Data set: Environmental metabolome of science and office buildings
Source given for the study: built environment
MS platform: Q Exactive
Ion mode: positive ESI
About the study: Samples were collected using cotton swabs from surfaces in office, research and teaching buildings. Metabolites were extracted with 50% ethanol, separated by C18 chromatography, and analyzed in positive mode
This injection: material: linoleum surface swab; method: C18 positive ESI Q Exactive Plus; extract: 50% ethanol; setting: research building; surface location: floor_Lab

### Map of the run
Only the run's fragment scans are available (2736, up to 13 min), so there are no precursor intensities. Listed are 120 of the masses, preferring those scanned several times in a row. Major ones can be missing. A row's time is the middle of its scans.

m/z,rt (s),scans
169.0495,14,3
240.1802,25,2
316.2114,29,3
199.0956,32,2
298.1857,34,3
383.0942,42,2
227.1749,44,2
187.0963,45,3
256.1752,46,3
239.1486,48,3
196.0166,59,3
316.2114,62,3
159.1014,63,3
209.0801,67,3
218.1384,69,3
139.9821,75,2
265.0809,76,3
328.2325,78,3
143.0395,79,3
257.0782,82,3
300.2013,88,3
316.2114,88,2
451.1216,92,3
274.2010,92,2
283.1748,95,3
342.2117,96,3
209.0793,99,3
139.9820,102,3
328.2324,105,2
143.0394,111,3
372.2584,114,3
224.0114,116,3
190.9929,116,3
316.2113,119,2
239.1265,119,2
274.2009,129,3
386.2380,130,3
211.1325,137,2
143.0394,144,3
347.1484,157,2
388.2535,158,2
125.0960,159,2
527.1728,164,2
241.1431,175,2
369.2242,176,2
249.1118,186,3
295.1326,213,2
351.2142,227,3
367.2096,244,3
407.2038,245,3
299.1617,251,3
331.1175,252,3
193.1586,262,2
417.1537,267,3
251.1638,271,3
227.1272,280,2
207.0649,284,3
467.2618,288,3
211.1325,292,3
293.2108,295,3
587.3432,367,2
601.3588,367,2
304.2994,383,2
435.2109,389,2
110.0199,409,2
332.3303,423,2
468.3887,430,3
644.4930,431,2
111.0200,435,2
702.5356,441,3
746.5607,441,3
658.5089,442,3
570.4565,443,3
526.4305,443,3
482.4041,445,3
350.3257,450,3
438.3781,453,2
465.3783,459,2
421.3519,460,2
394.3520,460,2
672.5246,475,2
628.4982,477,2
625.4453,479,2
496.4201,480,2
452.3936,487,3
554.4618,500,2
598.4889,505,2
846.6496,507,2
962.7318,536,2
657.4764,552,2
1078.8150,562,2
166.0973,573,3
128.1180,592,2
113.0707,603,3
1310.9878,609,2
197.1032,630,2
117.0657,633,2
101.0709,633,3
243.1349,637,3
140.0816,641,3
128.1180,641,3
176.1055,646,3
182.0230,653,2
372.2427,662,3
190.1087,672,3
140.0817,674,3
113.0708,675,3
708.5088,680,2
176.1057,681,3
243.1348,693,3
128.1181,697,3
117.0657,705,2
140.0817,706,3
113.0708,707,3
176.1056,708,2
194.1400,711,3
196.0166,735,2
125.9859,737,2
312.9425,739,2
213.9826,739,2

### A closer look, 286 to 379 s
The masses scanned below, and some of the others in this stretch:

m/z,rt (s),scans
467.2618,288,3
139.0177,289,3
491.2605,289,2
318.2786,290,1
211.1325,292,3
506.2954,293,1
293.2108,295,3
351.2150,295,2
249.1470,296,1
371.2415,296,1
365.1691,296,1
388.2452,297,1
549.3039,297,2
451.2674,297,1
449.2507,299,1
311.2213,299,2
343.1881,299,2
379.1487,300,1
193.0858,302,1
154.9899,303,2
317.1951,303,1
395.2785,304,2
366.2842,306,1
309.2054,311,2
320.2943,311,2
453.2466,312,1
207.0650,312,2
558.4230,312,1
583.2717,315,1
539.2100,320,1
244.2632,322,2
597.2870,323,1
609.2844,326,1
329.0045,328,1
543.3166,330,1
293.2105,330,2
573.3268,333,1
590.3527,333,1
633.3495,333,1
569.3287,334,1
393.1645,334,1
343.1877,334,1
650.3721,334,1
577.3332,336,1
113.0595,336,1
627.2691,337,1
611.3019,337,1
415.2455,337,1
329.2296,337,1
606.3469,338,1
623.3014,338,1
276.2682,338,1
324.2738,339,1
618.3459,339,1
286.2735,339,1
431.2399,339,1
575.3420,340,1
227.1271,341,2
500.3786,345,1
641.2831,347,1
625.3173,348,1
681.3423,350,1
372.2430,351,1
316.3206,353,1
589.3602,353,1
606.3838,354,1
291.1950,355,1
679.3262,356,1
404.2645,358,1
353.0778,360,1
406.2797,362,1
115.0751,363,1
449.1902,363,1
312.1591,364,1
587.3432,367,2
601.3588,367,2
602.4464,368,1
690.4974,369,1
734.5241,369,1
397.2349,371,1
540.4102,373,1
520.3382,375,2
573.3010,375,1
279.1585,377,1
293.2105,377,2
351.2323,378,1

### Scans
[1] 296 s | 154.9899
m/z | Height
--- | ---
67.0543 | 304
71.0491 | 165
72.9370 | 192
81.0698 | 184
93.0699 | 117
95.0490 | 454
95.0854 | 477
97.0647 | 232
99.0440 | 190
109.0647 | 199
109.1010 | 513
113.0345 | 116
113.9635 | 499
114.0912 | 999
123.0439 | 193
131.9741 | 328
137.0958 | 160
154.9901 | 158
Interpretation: Reads as iron adduct ion (FeC4H7N2O+). This scan alone may not settle the call. Confidence 0.93.

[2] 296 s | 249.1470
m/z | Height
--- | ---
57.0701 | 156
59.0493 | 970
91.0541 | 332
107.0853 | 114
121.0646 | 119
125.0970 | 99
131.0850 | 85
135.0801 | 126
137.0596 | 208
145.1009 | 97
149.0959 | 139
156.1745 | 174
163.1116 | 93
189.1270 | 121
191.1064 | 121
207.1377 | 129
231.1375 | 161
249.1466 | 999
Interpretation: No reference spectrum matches. No confident formula. Precursor loses H2O to 231.1375, C2H2O to 207.1377, C2H4O2 to 189.1270. Fragments with one fitting formula: 163.1116 C11H15O+, 149.0959 C10H13O+, 145.1009 C11H13+, 137.0596 C8H9O2+, 135.0801 C9H11O+, 131.0850 C10H11+, 121.0646 C8H9O+, 107.0853 C8H11+, 91.0541 C7H7+, 59.0493 C3H7O+, 57.0701 C4H9+.

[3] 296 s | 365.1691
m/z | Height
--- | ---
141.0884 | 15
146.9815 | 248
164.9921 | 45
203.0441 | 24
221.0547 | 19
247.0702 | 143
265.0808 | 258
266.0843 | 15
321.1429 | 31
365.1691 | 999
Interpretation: Likely bis(2-butoxyethyl) 2-hydroxyethyl phosphate, CCCCOCCOP(=O)(OCCO)OCCOCCCC (C14H31O7P, [M+Na]+). Confidence 0.74.
Assigned peaks: 141.0884 C6H14NaO2+; 146.9815 C2H5NaO4P+; 164.9921 C2H7NaO5P+; 203.0441 C6H13NaO4P+; 221.0547 C6H15NaO5P+; 247.0702 C8H17NaO5P+; 265.0808 C8H19NaO6P+; 321.1429 C12H27NaO6P+ loss of C2H4O; 365.1691 C14H31NaO7P+ (precursor)
Possible structures for C14H31O7P [M+Na]+ (probability): bis(2-butoxyethyl) 2-hydroxyethyl phosphate, CCCCOCCOP(=O)(OCCO)OCCOCCCC, p=0.74; not listed, p=0.26

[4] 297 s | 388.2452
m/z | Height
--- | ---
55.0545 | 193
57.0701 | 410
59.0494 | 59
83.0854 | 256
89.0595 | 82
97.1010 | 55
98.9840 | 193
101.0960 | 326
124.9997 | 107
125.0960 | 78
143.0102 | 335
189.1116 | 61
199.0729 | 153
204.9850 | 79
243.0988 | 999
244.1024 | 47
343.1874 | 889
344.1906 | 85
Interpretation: C16H39NO7P+; most likely C16H35O7P as [M+NH4]+. No structure assigned. Confidence 0.77.
Assigned peaks: 55.0545 C4H7+; 57.0701 C4H9+; 59.0494 C3H7O+; 83.0854 C6H11+; 89.0595 C4H9O2+; 97.1010 C7H13+; 98.9840 H4O4P+; 101.0960 C6H13O+; 124.9997 C2H6O4P+; 125.0960 C8H13O+; 143.0102 C2H8O5P+; 189.1116 C9H17O4+; 199.0729 C6H16O5P+; 243.0988 C8H20O6P+; 343.1874 C14H32O7P+ loss of C2H7N

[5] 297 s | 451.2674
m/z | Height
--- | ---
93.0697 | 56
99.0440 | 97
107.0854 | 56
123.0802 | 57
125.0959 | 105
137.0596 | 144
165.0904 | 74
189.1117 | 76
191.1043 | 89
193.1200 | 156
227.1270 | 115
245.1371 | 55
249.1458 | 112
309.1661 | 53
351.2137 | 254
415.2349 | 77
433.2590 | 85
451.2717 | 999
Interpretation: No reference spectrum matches. Tentative formulas, best first: C23H40NaO7+, score 0.10. Fragments with one fitting formula: 137.0596 C8H9O2+, 125.0959 C8H13O+, 123.0802 C8H11O+, 107.0854 C8H11+, 99.0440 C5H7O2+, 93.0697 C7H9+.

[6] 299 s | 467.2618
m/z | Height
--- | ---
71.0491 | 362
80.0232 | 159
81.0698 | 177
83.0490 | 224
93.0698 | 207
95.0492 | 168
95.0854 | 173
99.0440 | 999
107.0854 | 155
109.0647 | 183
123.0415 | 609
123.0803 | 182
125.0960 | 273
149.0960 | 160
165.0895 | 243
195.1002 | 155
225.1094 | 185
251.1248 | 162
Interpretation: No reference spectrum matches. No confident formula. Fragments with one fitting formula: 149.0960 C10H13O+, 125.0960 C8H13O+, 123.0803 C8H11O+, 109.0647 C7H9O+, 107.0854 C8H11+, 99.0440 C5H7O2+, 95.0854 C7H11+, 95.0492 C6H7O+, 93.0698 C7H9+, 83.0490 C5H7O+, 81.0698 C6H9+, 71.0491 C4H7O+.

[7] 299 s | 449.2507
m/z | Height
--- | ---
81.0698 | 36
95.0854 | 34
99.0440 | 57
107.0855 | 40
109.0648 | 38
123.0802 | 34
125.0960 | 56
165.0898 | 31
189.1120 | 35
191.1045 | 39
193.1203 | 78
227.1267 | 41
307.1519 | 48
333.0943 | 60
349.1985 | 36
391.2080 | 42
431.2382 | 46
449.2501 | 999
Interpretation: C23H38NaO7+; most likely C23H38O7 as [M+Na]+. No structure assigned. This scan alone may not settle the call. Confidence 0.71.
Assigned peaks: 81.0698 C6H9+; 95.0854 C7H11+; 99.0440 C5H7O2+; 107.0855 C8H11+; 109.0648 C7H9O+; 123.0802 C8H11O+; 125.0960 C8H13O+; 189.1120 C9H17O4+; 191.1045 C10H16NaO2+; 193.1203 C10H18NaO2+; 227.1267 C12H19O4+; 307.1519 C15H24NaO5+; 349.1985 C18H30NaO5+; 391.2080 C20H32NaO6+ loss of C3H6O; 449.2501 C23H38NaO7+ (precursor)

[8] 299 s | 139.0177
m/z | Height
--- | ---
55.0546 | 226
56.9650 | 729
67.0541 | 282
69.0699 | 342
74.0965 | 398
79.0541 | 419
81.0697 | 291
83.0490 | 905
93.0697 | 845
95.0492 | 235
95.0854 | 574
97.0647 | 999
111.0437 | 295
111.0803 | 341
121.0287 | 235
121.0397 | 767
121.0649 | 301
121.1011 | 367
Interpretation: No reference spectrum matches. No confident formula. Fragments with one fitting formula: 55.0546 C4H7+.

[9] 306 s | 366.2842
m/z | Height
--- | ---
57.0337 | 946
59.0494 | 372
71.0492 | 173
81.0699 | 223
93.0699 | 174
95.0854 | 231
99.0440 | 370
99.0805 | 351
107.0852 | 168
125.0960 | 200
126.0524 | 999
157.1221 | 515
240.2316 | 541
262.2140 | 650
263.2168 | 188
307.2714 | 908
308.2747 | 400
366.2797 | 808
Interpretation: Best ion formula, uncertain: C18H40NO6+. This scan alone may not settle the call. Confidence 0.84.
Assigned peaks: 57.0337 C3H5O+; 59.0494 C3H7O+; 71.0492 C4H7O+; 81.0699 C6H9+; 93.0699 C7H9+; 95.0854 C7H11+; 99.0440 C5H7O2+; 99.0805 C6H11O+; 107.0852 C8H11+; 125.0960 C8H13O+; 157.1221 C9H17O2+; 240.2316 C15H30NO+

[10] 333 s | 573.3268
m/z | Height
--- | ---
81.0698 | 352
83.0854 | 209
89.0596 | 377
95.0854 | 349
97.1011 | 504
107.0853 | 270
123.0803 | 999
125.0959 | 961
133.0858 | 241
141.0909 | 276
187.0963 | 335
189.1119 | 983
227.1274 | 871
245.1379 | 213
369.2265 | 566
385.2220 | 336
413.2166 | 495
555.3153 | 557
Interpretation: Best ion formula, uncertain: C29H49O11+. This ion alone may not settle the call. Confidence 0.67.
Assigned peaks: 81.0698 C6H9+; 83.0854 C6H11+; 89.0596 C4H9O2+; 95.0854 C7H11+; 97.1011 C7H13+; 107.0853 C8H11+; 123.0803 C8H11O+; 125.0959 C8H13O+; 133.0858 C6H13O3+; 141.0909 C8H13O2+; 187.0963 C9H15O4+; 189.1119 C9H17O4+; 227.1274 C12H19O4+; 245.1379 C12H21O5+; 369.2265 C20H33O6+; 385.2220 C20H33O7+; 413.2166 C21H33O8+; 555.3153 C29H47O10+ loss of H2O

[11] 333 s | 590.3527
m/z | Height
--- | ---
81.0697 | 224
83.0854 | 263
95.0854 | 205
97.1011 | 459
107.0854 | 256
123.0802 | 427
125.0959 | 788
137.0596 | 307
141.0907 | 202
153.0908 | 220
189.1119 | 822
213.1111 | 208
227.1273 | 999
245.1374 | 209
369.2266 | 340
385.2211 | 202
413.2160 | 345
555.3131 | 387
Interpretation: Best ion formula, uncertain: C29H52NO11+. Confidence 0.67.
Assigned peaks: 81.0697 C6H9+; 83.0854 C6H11+; 95.0854 C7H11+; 97.1011 C7H13+; 107.0854 C8H11+; 123.0802 C8H11O+; 125.0959 C8H13O+; 137.0596 C8H9O2+; 141.0907 C8H13O2+; 153.0908 C9H13O2+; 189.1119 C9H17O4+; 213.1111 C11H17O4+; 227.1273 C12H19O4+; 245.1374 C12H21O5+; 369.2266 C20H33O6+; 385.2211 C20H33O7+; 413.2160 C21H33O8+

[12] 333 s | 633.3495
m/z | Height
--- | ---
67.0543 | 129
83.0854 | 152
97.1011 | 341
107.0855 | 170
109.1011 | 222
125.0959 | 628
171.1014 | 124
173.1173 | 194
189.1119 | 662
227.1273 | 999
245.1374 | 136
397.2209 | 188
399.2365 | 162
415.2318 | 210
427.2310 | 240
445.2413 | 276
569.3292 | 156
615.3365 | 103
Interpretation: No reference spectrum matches. Tentative formulas, best first: C32H49N4O9+, score 0.09. Fragments with one fitting formula: 173.1173 C9H17O3+, 171.1014 C9H15O3+, 125.0959 C8H13O+, 109.1011 C8H13+, 107.0855 C8H11+, 97.1011 C7H13+, 83.0854 C6H11+, 67.0543 C5H7+.

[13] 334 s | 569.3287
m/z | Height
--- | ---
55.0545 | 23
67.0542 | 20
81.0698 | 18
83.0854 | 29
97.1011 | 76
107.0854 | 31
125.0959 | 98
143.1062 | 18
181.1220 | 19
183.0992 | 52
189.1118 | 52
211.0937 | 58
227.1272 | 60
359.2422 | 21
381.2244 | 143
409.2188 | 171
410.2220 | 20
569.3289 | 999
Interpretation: Best ion formula, uncertain: C28H50NaO10+.
Assigned peaks: 55.0545 C4H7+; 67.0542 C5H7+; 81.0698 C6H9+; 83.0854 C6H11+; 97.1011 C7H13+; 107.0854 C8H11+; 125.0959 C8H13O+; 143.1062 C8H15O2+; 181.1220 C11H17O2+; 183.0992 C8H16NaO3+; 189.1118 C9H17O4+; 211.0937 C9H16NaO4+; 227.1272 C12H19O4+; 359.2422 C19H35O6+; 381.2244 C19H34NaO6+; 409.2188 C20H34NaO7+; 569.3289 C28H50NaO10+ (precursor)

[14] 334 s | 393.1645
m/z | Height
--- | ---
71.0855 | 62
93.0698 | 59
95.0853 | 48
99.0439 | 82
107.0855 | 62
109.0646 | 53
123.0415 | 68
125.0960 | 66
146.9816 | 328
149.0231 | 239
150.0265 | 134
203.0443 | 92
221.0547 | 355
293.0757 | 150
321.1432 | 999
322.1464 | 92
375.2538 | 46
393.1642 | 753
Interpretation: C15H31NaO8P+; most likely C15H31O8P as [M+Na]+. No structure assigned. Confidence 0.73.
Assigned peaks: 71.0855 C5H11+; 93.0698 C7H9+; 95.0853 C7H11+; 99.0439 C5H7O2+; 107.0855 C8H11+; 109.0646 C7H9O+; 123.0415 C5H8NaO2+; 125.0960 C8H13O+; 146.9816 C2H5NaO4P+; 149.0231 C8H5O3+; 203.0443 C6H13NaO4P+; 221.0547 C6H15NaO5P+; 293.0757 C9H19NaO7P+; 321.1432 C12H27NaO6P+ loss of C3H4O2; 393.1642 C15H31NaO8P+ (precursor)
Possible structures for C15H31O8P [M+Na]+ (probability): 2-[bis(2-butoxyethoxy)phosphoryloxy]ethyl formate, CCCCOCCOP(=O)(OCCOC=O)OCCOCCCC, p=0.13; CCCCOCCOP(=O)(OCCOCCCC)OCCC(=O)O (in silico), p=0.04; not listed, p=0.83

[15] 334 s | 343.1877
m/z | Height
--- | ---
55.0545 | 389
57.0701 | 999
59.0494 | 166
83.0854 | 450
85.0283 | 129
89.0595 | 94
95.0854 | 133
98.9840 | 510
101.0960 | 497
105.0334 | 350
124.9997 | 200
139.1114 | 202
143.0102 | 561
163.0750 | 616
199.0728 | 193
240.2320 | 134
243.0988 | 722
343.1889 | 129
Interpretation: [M+H]+ of C14H31O7P; a weak lead is bis(2-butoxyethyl) 2-hydroxyethyl phosphate, CCCCOCCOP(=O)(OCCO)OCCOCCCC or something close to it. Confidence 0.52.
Assigned peaks: 55.0545 C4H7+; 57.0701 C4H9+; 59.0494 C3H7O+; 83.0854 C6H11+; 85.0283 C4H5O2+; 89.0595 C4H9O2+; 95.0854 C7H11+; 98.9840 H4O4P+; 101.0960 C6H13O+; 105.0334 C7H5O+; 124.9997 C2H6O4P+; 139.1114 C9H15O+; 143.0102 C2H8O5P+; 163.0750 C10H11O2+; 199.0728 C6H16O5P+; 243.0988 C8H20O6P+; 343.1889 C14H32O7P+ (precursor)
Possible structures for C14H31O7P [M+H]+ (probability): bis(2-butoxyethyl) 2-hydroxyethyl phosphate, CCCCOCCOP(=O)(OCCO)OCCOCCCC, p=0.14; CCCCOCCOCCOP(=O)(O)OCCOCCCC (in silico), p=0.05; not listed, p=0.81

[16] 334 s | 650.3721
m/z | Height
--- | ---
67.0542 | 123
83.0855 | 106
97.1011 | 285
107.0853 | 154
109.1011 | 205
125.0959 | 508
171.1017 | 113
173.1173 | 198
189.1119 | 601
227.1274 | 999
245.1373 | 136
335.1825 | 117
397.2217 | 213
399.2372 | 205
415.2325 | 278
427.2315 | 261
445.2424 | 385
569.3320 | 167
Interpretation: Best ion formula, uncertain: C31H56NO13+.
Assigned peaks: 67.0542 C5H7+; 83.0855 C6H11+; 97.1011 C7H13+; 107.0853 C8H11+; 109.1011 C8H13+; 125.0959 C8H13O+; 171.1017 C9H15O3+; 173.1173 C9H17O3+; 189.1119 C9H17O4+; 227.1274 C12H19O4+; 245.1373 C12H21O5+; 397.2217 C21H33O7+; 399.2372 C21H35O7+; 415.2325 C21H35O8+; 427.2315 C22H35O8+; 445.2424 C22H37O9+; 569.3320 C30H49O10+

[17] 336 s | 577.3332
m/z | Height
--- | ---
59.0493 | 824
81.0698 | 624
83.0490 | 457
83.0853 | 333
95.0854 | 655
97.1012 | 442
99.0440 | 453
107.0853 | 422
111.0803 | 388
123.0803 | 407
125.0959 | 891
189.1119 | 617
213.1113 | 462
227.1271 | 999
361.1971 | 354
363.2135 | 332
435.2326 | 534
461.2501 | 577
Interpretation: Best ion formula, uncertain: C30H50NaO9+. Confidence 0.56.
Assigned peaks: 59.0493 C3H7O+; 81.0698 C6H9+; 83.0490 C5H7O+; 83.0853 C6H11+; 95.0854 C7H11+; 97.1012 C7H13+; 99.0440 C5H7O2+; 107.0853 C8H11+; 111.0803 C7H11O+; 123.0803 C8H11O+; 125.0959 C8H13O+; 189.1119 C9H17O4+; 213.1113 C11H17O4+; 227.1271 C12H19O4+; 361.1971 C19H30NaO5+; 363.2135 C19H32NaO5+; 461.2501 C24H38NaO7+

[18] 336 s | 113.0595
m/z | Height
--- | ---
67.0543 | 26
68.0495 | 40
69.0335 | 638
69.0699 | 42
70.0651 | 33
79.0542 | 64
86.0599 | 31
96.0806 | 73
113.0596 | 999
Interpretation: [M+H-H2O]+ of C6H10O3; best candidate, uncertain: (Hydroxyethyl)methacrylate, C=C(C)C(=O)OCCO. Confidence 0.67.
Assigned peaks: 67.0543 C5H7+ loss of CH2O2; 69.0335 C4H5O+ loss of C2H4O; 69.0699 C5H9+ loss of CO2; 113.0596 C6H9O2+ (precursor)
Possible structures for C6H10O3 [M+H-H2O]+ (probability): (Hydroxyethyl)methacrylate, C=C(C)C(=O)OCCO, p=0.67; not listed, p=0.33

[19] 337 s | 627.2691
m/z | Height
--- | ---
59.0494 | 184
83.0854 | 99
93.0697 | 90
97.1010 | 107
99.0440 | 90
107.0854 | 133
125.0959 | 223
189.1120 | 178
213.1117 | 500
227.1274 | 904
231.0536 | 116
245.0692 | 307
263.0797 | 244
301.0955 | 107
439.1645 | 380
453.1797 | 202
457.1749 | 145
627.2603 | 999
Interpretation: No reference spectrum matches. No confident formula. Fragments with one fitting formula: 125.0959 C8H13O+, 107.0854 C8H11+, 99.0440 C5H7O2+, 97.1010 C7H13+, 93.0697 C7H9+, 83.0854 C6H11+, 59.0494 C3H7O+.

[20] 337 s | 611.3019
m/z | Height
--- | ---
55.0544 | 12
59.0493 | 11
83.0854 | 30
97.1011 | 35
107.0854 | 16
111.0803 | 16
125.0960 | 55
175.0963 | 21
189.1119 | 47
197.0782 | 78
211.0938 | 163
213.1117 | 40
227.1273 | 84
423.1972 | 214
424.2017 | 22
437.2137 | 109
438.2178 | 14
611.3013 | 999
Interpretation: Best ion formula, uncertain: C29H48NaO12+.
Assigned peaks: 55.0544 C4H7+; 59.0493 C3H7O+; 83.0854 C6H11+; 97.1011 C7H13+; 107.0854 C8H11+; 111.0803 C7H11O+; 125.0960 C8H13O+; 175.0963 C8H15O4+; 189.1119 C9H17O4+; 197.0782 C8H14NaO4+; 211.0938 C9H16NaO4+; 213.1117 C11H17O4+; 227.1273 C12H19O4+; 423.1972 C20H32NaO8+; 437.2137 C21H34NaO8+; 611.3013 C29H48NaO12+ (precursor)

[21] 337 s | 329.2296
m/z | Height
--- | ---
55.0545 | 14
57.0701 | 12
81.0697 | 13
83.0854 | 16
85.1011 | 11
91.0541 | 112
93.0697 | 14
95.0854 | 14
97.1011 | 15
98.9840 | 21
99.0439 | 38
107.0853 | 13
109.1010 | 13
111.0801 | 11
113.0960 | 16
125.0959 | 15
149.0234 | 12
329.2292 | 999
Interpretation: C16H34NaO5+; most likely C16H34O5 as [M+Na]+. No structure assigned. This ion alone may not settle the call. Confidence 0.90.
Assigned peaks: 55.0545 C4H7+; 57.0701 C4H9+; 81.0697 C6H9+; 83.0854 C6H11+; 85.1011 C6H13+; 91.0541 C7H7+; 93.0697 C7H9+; 95.0854 C7H11+; 97.1011 C7H13+; 99.0439 C5H7O2+; 107.0853 C8H11+; 109.1010 C8H13+; 111.0801 C7H11O+; 113.0960 C7H13O+; 125.0959 C8H13O+; 329.2292 C16H34NaO5+ (precursor)

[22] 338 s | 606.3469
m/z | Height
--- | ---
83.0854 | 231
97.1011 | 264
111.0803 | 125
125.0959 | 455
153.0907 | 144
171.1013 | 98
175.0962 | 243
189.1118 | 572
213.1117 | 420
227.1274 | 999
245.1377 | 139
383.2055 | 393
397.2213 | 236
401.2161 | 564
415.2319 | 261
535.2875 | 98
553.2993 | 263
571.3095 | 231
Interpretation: Best ion formula, uncertain: C29H52NO12+.
Assigned peaks: 83.0854 C6H11+; 97.1011 C7H13+; 111.0803 C7H11O+; 125.0959 C8H13O+; 153.0907 C9H13O2+; 171.1013 C9H15O3+; 175.0962 C8H15O4+; 189.1118 C9H17O4+; 213.1117 C11H17O4+; 227.1274 C12H19O4+; 245.1377 C12H21O5+; 383.2055 C20H31O7+; 397.2213 C21H33O7+; 401.2161 C20H33O8+; 415.2319 C21H35O8+; 553.2993 C29H45O10+ loss of 2 H2O + NH3; 571.3095 C29H47O11+ loss of H2O + NH3

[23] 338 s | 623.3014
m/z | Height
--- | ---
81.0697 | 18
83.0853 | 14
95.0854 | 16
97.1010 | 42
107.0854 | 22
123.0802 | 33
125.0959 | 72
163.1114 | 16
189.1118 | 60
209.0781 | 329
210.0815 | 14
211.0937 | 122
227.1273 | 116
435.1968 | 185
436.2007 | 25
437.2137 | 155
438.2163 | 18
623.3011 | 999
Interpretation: Best ion formula, uncertain: C30H48NaO12+. Confidence 0.58.
Assigned peaks: 81.0697 C6H9+; 83.0853 C6H11+; 95.0854 C7H11+; 97.1010 C7H13+; 107.0854 C8H11+; 123.0802 C8H11O+; 125.0959 C8H13O+; 163.1114 C11H15O+; 189.1118 C9H17O4+; 209.0781 C9H14NaO4+; 211.0937 C9H16NaO4+; 227.1273 C12H19O4+; 435.1968 C21H32NaO8+; 437.2137 C21H34NaO8+; 623.3011 C30H48NaO12+ (precursor)

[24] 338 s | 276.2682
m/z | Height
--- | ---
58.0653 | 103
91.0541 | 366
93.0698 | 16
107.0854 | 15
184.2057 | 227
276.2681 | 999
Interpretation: C19H34N+; most likely C19H34N as [M]+. No structure assigned. Confidence 0.72.
Assigned peaks: 58.0653 C3H8N+; 91.0541 C7H7+; 93.0698 C7H9+; 107.0854 C8H11+; 184.2057 C12H26N+ loss of C7H8; 276.2681 C19H34N+ (precursor)
Possible structures for C19H34N [M]+ (probability): Benzyl-dimethyl-decylammonium, CCCCCCCCCC[N+](C)(C)Cc1ccccc1, p=0.29; not listed, p=0.71

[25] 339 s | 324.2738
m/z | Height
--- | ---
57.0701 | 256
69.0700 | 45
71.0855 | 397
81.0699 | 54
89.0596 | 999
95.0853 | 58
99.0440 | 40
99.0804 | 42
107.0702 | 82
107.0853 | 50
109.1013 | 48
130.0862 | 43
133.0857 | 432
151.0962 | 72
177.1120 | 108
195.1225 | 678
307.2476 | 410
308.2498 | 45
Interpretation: Appears at about the same time as scan 21, and the two masses fit one molecule, C16H34O5, as [M+Na]+ there and [M+NH4]+ here. [M+NH4]+ of C16H34O5; best candidate, uncertain: CCCCCCCCOCCOCCOCCOCCO. Confidence 0.65.
Assigned peaks: 57.0701 C4H9+; 69.0700 C5H9+; 71.0855 C5H11+; 81.0699 C6H9+; 89.0596 C4H9O2+; 95.0853 C7H11+; 99.0440 C5H7O2+; 99.0804 C6H11O+; 107.0702 C4H11O3+; 107.0853 C8H11+; 109.1013 C8H13+; 133.0857 C6H13O3+; 151.0962 C6H15O4+; 177.1120 C8H17O4+; 195.1225 C8H19O5+; 307.2476 C16H35O5+ loss of NH3
Possible structures for C16H34O5 [M+NH4]+ (probability): CCCCCCCCOCCOCCOCCOCCO, p=0.65; not listed, p=0.35

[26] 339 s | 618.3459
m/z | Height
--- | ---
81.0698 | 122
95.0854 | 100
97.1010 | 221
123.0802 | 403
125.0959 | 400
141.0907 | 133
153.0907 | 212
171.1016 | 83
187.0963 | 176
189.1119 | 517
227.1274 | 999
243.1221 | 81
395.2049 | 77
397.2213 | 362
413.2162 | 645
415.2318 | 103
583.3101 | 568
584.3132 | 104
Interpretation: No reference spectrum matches. Tentative formulas, best first: C30H52NO12+, score 0.18. Precursor loses H2O + NH3 to 583.3101. Fragments with one fitting formula: 171.1016 C9H15O3+, 141.0907 C8H13O2+, 125.0959 C8H13O+, 123.0802 C8H11O+, 97.1010 C7H13+, 95.0854 C7H11+, 81.0698 C6H9+.

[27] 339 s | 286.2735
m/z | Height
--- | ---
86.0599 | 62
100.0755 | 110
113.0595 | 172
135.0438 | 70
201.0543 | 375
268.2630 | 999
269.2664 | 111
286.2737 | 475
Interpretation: C17H36NO2+; most likely C17H35NO2 as [M+H]+. No structure assigned. Confidence 0.84.
Assigned peaks: 86.0599 C4H8NO+; 100.0755 C5H10NO+; 113.0595 C6H9O2+; 268.2630 C17H34NO+ loss of H2O; 286.2737 C17H36NO2+ (precursor)

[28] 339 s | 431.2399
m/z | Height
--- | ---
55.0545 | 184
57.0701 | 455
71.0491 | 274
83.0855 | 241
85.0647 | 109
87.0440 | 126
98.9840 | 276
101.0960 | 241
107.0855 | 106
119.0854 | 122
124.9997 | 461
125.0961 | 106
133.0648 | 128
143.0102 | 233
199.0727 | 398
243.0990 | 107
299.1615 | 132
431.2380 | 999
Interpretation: C18H40O9P+; most likely C18H39O9P as [M+H]+. No structure assigned. Confidence 0.82.
Assigned peaks: 55.0545 C4H7+; 57.0701 C4H9+; 71.0491 C4H7O+; 83.0855 C6H11+; 85.0647 C5H9O+; 87.0440 C4H7O2+; 98.9840 H4O4P+; 101.0960 C6H13O+; 107.0855 C8H11+; 119.0854 C9H11+; 124.9997 C2H6O4P+; 125.0961 C8H13O+; 133.0648 C9H9O+; 143.0102 C2H8O5P+; 199.0727 C6H16O5P+; 243.0990 C8H20O6P+; 299.1615 C12H28O6P+; 431.2380 C18H40O9P+ (precursor)
Possible structures for C18H39O9P [M+H]+ (probability): bis(2-butoxyethyl) 2-(4-hydroperoxybutoxy)ethyl phosphate, CCCCOCCOP(=O)(OCCOCCCC)OCCOCCCCOO, p=0.21; not listed, p=0.79

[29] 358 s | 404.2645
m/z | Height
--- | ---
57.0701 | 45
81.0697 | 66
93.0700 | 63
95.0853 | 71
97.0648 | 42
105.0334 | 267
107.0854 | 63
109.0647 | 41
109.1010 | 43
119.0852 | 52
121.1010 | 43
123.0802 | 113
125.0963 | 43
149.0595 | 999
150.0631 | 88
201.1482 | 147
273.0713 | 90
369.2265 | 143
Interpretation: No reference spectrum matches. Tentative formulas, best first: C20H38NO7+, score 0.49. Precursor loses H2O + NH3 to 369.2265. Fragments with one fitting formula: 123.0802 C8H11O+, 119.0852 C9H11+, 107.0854 C8H11+, 95.0853 C7H11+, 93.0700 C7H9+, 81.0697 C6H9+.

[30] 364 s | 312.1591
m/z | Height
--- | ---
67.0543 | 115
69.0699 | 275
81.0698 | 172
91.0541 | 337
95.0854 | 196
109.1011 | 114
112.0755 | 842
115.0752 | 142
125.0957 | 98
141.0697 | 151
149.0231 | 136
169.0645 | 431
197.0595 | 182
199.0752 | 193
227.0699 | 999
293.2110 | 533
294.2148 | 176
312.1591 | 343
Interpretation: [M+H]+ of C19H21NO3; best candidate, uncertain: Piperettine, O=C(C=CC=CC=Cc1ccc2c(c1)OCO2)N1CCCCC1. Confidence 0.51.
Assigned peaks: 67.0543 C5H7+; 69.0699 C5H9+; 81.0698 C6H9+; 91.0541 C7H7+; 95.0854 C7H11+; 109.1011 C8H13+; 112.0755 C6H10NO+; 115.0752 C6H11O2+; 125.0957 C8H13O+; 141.0697 C11H9+; 149.0231 C8H5O3+; 169.0645 C12H9O+; 197.0595 C13H9O2+; 199.0752 C13H11O2+; 227.0699 C14H11O3+ loss of C5H11N; 312.1591 C19H22NO3+ (precursor)
Possible structures for C19H21NO3 [M+H]+ (probability): Piperettine, O=C(C=CC=CC=Cc1ccc2c(c1)OCO2)N1CCCCC1, p=0.51; not listed, p=0.49

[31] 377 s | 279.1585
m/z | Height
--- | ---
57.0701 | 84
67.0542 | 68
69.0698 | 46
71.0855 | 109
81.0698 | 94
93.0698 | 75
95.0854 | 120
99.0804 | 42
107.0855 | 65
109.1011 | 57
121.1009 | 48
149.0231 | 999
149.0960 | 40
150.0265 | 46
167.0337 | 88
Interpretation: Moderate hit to Dibutyl phthalate, CCCCOC(=O)c1ccccc1C(=O)OCCCC; C16H22O4 as [M+H]+. The formula is firmer than the structure.
Assigned peaks: 67.0542 C5H7+; 69.0698 C5H9+; 81.0698 C6H9+; 93.0698 C7H9+; 95.0854 C7H11+; 109.1011 C8H13+; 121.1009 C9H13+; 149.0231 C8H5O3+; 167.0337 C8H7O4+

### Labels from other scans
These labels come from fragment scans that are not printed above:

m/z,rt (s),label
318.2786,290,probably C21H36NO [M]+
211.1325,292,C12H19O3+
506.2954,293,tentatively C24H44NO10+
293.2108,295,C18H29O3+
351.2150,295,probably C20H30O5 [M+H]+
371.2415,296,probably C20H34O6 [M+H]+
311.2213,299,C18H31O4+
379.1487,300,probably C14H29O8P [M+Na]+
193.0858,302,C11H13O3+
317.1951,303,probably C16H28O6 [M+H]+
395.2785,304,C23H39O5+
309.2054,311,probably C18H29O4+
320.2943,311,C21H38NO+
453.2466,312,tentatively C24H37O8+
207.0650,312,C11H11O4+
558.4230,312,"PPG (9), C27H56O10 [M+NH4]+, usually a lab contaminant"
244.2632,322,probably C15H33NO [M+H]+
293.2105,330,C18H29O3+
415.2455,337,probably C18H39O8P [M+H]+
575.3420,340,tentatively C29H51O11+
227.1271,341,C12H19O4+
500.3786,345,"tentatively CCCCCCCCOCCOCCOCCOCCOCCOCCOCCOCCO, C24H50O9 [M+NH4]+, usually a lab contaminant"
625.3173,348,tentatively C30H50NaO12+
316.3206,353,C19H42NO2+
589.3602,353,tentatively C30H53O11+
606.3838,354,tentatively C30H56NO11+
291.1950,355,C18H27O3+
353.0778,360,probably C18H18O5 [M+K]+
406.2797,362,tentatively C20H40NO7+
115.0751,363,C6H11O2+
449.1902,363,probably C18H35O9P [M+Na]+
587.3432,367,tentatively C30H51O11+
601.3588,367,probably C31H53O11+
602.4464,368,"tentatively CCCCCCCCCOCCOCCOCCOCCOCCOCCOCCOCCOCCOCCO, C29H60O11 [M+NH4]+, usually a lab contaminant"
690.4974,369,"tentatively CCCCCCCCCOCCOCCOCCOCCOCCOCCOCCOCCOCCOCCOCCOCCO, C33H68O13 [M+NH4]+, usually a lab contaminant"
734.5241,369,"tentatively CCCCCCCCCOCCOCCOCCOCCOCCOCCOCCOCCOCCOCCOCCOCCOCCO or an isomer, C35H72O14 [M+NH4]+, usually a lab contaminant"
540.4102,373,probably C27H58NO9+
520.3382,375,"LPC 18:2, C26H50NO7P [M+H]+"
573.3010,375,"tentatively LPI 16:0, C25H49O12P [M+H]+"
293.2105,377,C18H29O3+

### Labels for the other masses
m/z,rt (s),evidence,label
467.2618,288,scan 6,unlabelled
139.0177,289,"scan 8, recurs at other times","unlabelled (perhaps background, or a peak's tail)"
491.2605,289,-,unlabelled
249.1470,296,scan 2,unlabelled
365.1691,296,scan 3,"likely bis(2-butoxyethyl) 2-hydroxyethyl phosphate, C14H31O7P [M+Na]+, usually a lab contaminant"
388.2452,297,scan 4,probably C16H35O7P [M+NH4]+
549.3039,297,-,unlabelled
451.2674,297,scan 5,unlabelled
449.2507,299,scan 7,probably C23H38O7 [M+Na]+
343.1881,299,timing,"probably [M+H]+ of the molecule that gives 365.1691 (likely bis(2-butoxyethyl) 2-hydroxyethyl phosphate), usually a lab contaminant"
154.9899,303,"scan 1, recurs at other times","probably an iron adduct ion (perhaps background, or a peak's tail)"
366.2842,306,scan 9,tentatively C18H40NO6+
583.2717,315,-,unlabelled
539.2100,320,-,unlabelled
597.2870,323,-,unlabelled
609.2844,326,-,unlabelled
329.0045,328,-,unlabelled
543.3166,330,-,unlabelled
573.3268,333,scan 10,tentatively C29H49O11+
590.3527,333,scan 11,tentatively C29H52NO11+
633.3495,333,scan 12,unlabelled
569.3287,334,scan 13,tentatively C28H50NaO10+
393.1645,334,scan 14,probably C15H31O8P [M+Na]+
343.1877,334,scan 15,"tentatively bis(2-butoxyethyl) 2-hydroxyethyl phosphate or an isomer, C14H31O7P [M+H]+, usually a lab contaminant"
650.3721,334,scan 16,tentatively C31H56NO13+
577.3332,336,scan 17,tentatively C30H50NaO9+
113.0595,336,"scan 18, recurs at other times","tentatively (Hydroxyethyl)methacrylate, C6H10O3 [M+H-H2O]+, usually a lab contaminant (perhaps background, or a peak's tail)"
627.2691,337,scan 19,unlabelled
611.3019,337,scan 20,tentatively C29H48NaO12+
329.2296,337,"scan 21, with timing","probably [M+Na]+ of the molecule that gives 324.2738 (tentatively CCCCCCCCOCCOCCOCCOCCO), usually a lab contaminant"
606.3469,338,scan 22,tentatively C29H52NO12+
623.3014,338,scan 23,tentatively C30H48NaO12+
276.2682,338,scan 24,probably C19H34N [M]+
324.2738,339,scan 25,"tentatively CCCCCCCCOCCOCCOCCOCCO, C16H34O5 [M+NH4]+, usually a lab contaminant"
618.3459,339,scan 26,unlabelled
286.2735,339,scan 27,probably C17H35NO2 [M+H]+
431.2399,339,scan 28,probably C18H39O9P [M+H]+
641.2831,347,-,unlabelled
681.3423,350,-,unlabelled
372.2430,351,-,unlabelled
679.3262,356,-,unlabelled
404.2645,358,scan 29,unlabelled
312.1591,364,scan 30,"tentatively Piperettine, C19H21NO3 [M+H]+"
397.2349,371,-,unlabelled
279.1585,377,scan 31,"tentatively Dibutyl phthalate or an isomer, C16H22O4 [M+H]+, usually a lab contaminant"
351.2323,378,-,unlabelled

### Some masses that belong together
- At 296 s, 2 masses probably come from one molecule, likely bis(2-butoxyethyl) 2-hydroxyethyl phosphate (C14H31O7P), usually a lab contaminant: 365.1691 [M+Na]+ and 343.1881 [M+H]+.
- At 339 s, 2 masses probably come from one molecule, tentatively CCCCCCCCOCCOCCOCCOCCO (C16H34O5), usually a lab contaminant: 324.2738 [M+NH4]+ and 329.2296 [M+Na]+.